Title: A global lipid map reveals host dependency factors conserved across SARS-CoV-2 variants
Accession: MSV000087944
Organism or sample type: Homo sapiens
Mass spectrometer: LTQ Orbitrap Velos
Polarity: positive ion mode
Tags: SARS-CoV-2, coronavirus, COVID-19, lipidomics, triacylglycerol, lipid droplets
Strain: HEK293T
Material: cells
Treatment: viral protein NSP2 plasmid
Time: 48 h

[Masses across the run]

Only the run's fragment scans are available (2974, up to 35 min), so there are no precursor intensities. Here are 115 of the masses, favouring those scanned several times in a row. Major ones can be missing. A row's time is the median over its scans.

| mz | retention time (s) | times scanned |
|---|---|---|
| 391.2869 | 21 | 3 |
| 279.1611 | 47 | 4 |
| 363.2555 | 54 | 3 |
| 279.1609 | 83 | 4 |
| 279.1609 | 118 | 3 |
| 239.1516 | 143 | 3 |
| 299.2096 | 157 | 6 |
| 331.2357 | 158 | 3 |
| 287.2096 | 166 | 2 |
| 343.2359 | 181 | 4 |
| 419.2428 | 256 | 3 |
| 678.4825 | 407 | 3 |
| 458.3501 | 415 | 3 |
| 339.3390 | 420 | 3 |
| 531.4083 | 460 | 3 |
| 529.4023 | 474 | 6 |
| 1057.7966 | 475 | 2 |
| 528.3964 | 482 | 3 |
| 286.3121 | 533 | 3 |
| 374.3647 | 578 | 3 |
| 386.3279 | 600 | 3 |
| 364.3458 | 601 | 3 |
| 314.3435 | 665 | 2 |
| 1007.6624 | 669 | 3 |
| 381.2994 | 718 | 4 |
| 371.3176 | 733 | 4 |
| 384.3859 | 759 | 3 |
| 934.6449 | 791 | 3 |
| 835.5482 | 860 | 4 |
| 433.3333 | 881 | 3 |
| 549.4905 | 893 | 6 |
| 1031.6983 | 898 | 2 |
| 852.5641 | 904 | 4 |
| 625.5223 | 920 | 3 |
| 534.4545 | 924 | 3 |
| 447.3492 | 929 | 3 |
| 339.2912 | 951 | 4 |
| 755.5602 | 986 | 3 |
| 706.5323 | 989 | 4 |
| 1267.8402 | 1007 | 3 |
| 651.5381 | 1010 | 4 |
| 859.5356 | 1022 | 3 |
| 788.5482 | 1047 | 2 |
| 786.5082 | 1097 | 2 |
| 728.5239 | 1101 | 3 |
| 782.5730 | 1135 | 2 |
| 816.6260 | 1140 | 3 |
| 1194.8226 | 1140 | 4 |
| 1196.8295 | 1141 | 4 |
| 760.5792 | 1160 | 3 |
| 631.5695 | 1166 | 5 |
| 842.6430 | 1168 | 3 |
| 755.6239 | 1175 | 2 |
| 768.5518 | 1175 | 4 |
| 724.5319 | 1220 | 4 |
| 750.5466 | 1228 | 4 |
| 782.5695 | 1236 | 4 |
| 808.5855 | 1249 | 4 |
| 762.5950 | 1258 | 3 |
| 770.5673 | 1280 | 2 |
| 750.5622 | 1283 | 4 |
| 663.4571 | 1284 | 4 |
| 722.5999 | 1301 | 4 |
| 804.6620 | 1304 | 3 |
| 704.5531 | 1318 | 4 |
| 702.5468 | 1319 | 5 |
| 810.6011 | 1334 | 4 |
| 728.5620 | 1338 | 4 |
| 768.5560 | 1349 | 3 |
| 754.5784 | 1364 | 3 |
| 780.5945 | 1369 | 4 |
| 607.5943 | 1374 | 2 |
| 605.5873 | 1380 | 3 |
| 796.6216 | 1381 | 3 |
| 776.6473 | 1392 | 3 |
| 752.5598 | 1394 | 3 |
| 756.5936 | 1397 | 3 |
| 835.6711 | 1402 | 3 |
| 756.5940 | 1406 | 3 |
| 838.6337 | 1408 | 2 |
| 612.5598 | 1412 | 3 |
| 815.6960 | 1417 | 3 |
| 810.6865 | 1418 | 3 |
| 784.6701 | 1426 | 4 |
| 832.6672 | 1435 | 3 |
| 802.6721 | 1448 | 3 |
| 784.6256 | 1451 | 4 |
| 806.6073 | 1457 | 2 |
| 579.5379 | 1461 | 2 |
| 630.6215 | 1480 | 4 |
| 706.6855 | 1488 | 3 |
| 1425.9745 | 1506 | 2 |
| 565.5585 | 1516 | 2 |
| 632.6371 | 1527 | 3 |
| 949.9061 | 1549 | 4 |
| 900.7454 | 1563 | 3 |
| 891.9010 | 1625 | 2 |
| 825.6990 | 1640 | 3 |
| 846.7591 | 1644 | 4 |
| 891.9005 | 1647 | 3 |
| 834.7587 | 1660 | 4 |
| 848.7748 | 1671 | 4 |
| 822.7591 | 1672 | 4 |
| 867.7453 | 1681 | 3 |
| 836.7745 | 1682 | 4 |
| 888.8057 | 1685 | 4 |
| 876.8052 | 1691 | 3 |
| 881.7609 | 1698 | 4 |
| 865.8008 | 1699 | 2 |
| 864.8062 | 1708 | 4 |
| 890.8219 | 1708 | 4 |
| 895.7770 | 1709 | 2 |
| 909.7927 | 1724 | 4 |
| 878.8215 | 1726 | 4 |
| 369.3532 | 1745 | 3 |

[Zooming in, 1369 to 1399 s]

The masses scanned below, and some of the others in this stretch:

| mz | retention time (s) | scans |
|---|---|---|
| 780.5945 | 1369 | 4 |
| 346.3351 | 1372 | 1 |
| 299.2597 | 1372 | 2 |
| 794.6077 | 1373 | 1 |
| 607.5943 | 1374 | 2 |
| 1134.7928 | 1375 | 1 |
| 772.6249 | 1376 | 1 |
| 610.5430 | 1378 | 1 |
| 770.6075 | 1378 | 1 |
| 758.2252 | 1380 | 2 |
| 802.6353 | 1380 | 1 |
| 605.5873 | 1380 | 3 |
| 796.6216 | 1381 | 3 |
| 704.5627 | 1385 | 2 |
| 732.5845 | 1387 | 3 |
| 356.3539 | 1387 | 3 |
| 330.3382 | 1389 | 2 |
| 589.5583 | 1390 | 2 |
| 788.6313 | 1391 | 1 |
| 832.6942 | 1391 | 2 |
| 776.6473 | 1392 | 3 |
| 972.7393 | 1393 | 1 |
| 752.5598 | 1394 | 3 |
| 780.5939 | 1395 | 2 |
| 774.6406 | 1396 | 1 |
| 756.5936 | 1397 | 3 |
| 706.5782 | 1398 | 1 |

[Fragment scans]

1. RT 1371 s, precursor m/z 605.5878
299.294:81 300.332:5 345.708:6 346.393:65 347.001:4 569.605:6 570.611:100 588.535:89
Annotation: Reads as inorganic or metal-containing ion. This scan alone may not settle the call.

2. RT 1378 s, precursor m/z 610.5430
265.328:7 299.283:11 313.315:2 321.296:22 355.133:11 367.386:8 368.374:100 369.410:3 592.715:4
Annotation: The ion is C37H72NO5+. This scan alone may not settle the call.

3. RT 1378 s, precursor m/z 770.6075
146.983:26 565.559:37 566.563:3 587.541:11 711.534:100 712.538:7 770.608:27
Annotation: Losses from the precursor: C3H9N to 711.534. Likely formula C42H86NO7P ([M+Na]+, ion C42H86NNaO7P+).

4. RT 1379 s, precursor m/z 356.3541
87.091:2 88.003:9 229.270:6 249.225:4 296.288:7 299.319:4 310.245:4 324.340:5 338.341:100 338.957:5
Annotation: Best ion formula, uncertain: C22H46NO2+.

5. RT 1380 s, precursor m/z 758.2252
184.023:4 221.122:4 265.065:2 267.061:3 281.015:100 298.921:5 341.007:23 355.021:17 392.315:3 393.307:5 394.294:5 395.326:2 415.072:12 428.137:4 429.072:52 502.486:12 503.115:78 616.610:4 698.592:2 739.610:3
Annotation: Reads as siloxane background ion. This scan alone may not settle the call.

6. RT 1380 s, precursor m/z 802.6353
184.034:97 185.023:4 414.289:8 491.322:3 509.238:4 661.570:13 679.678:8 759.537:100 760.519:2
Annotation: Best ion formula, uncertain: C45H89NO8P+.

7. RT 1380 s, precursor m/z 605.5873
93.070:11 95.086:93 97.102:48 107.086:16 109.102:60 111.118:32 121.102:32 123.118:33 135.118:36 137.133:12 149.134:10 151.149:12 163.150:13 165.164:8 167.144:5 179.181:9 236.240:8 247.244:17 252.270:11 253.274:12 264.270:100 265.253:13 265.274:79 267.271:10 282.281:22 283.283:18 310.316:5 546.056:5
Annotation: Fragments with one fitting formula: 135.118 C10H15+, 123.118 C9H15+, 109.102 C8H13+, 97.102 C7H13+, 95.086 C7H11+.

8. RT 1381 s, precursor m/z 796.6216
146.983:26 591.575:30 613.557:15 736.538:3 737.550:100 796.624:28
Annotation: Losses from the precursor: C3H9N to 737.550. Best ion formula, uncertain: C44H88NNaO7P+. Likely class: Glycerophospholipids.

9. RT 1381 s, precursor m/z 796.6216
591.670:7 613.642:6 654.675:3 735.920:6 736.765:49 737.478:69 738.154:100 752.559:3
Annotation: Best ion formula, uncertain: C44H88NNaO7P+. This scan alone may not settle the call. Much of the strong signal is not assigned to this ion.

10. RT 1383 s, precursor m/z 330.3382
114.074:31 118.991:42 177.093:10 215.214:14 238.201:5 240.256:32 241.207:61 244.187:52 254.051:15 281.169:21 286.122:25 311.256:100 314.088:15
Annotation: Best ion formula, uncertain: C20H44NO2+. Much of the strong signal is not assigned to this ion.

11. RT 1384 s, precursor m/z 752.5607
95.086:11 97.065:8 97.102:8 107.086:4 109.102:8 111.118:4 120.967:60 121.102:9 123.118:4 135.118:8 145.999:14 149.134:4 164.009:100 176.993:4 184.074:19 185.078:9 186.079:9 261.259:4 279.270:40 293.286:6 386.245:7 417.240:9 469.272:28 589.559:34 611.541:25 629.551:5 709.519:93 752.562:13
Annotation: Losses from the precursor: C2H8NO4P to 611.541. Best ion formula, uncertain: C41H80NNaO7P+. Likely class: Glycerophospholipids. This scan alone may not settle the call.

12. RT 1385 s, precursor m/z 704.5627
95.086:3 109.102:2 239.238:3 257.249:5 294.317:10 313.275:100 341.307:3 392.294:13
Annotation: PE O-34:1, C39H78NO7P, [M+H]+ (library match). Belongs to ether phosphatidylethanolamine.

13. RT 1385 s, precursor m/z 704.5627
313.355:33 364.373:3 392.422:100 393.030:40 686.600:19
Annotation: The ion is C39H79NO7P+. This scan alone may not settle the call.

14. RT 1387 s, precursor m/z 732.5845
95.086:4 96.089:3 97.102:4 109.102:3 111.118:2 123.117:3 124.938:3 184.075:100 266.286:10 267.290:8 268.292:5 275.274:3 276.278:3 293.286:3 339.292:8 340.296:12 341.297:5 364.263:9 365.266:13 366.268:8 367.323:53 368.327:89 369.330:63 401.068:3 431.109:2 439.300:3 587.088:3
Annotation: Best ion formula, uncertain: C41H81NO7P+. What was isolated is the M+2 isotope of that ion.

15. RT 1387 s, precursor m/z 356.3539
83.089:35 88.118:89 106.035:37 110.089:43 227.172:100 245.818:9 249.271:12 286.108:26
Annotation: Best ion formula, uncertain: C22H46NO2+. Much of the strong signal is not assigned to this ion.

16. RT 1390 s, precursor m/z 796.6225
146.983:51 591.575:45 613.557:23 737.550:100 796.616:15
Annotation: Losses from the precursor: C3H9N to 737.550. Peaks explained: 737.550 C41H79NaO7P+, 591.575 C39H75O3+, 146.983 C2H5NaO4P+. Best ion formula, uncertain: C44H88NNaO7P+. Likely class: Glycerophospholipids.

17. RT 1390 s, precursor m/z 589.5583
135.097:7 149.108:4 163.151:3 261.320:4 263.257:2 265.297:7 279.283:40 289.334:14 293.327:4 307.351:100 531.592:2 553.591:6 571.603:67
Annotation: Best ion formula, uncertain: C39H73O3+. This scan alone may not settle the call. Much of the strong signal is not assigned to this ion.

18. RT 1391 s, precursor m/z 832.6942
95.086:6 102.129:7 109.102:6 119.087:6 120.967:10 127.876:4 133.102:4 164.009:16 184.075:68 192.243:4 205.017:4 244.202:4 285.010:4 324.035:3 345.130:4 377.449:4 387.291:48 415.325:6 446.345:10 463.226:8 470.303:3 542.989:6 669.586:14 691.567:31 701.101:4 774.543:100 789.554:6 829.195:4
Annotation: Fragments with one fitting formula: 109.102 C8H13+, 102.129 C6H16N+, 95.086 C7H11+.

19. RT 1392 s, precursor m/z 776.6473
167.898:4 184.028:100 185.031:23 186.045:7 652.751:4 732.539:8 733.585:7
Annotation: Best ion formula, uncertain: C44H89NO7P+. What was isolated is the M+2 isotope of that ion.

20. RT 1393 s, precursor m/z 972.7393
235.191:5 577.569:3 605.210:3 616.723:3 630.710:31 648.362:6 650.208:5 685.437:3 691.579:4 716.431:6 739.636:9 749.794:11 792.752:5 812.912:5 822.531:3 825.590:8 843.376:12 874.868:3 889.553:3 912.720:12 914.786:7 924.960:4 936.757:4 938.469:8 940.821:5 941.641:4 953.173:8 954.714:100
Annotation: Losses from the precursor: C2H4O2 to 912.720. Best ion formula, uncertain: C54H102NO13+. This scan alone may not settle the call.

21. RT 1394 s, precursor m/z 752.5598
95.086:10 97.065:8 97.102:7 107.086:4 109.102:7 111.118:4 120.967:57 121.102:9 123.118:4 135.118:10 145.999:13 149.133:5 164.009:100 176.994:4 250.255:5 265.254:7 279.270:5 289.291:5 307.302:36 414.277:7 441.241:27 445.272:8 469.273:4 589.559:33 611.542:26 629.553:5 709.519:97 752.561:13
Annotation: Losses from the precursor: C2H8NO4P to 611.542. Likely formula C41H80NO7P ([M+Na]+, ion C41H80NNaO7P+). This scan alone may not settle the call.

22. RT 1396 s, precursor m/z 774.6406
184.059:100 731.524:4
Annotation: Best ion formula, uncertain: C44H89NO7P+.

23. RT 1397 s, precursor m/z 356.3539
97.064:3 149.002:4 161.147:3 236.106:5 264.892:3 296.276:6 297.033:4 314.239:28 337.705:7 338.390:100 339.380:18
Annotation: The ion is C22H46NO2+. Much of the strong signal is not assigned to this ion.

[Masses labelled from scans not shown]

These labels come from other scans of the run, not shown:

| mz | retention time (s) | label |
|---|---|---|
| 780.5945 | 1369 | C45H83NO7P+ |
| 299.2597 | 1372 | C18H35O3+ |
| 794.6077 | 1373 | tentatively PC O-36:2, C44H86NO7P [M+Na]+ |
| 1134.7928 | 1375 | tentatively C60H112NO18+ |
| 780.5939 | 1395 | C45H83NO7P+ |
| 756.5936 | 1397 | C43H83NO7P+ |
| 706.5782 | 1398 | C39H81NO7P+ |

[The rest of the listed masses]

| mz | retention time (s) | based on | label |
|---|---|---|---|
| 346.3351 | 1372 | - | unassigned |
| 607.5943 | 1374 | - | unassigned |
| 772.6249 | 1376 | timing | probably [M+H]+ of the molecule that gives 794.6077 (tentatively PC O-36:2) |
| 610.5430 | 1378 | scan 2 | probably C37H72NO5+ |
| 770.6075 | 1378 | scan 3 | probably C42H86NO7P [M+Na]+ |
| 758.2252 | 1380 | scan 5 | probably a siloxane background ion |
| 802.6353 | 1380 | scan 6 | tentatively C45H89NO8P+ |
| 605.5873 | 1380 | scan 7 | unassigned |
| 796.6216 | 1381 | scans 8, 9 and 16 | tentatively C44H88NNaO7P+ |
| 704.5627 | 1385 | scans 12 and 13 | putatively PE O-34:1, C39H78NO7P [M+H]+ |
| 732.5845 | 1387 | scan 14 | perhaps an isotope peak of C41H81NO7P+ |
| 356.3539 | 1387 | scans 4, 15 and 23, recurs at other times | tentatively C22H46NO2+ (perhaps background, or a peak's tail) |
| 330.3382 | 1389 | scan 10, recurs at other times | tentatively C20H44NO2+ (the spectrum may be mixed) (perhaps background, or a peak's tail) |
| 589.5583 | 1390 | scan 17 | tentatively C39H73O3+ (the spectrum may be mixed) |
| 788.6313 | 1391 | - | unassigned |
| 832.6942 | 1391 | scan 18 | unassigned |
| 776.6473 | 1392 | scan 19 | perhaps an isotope peak of C44H89NO7P+ |
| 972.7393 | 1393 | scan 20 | tentatively C54H102NO13+ |
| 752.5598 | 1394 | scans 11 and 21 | probably C41H80NO7P [M+Na]+ |
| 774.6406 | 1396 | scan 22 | tentatively C44H89NO7P+ |

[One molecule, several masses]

- At 1373 s, 2 masses probably come from one molecule, tentatively PC O-36:2 (C44H86NO7P): 794.6077 [M+Na]+ and 772.6249 [M+H]+.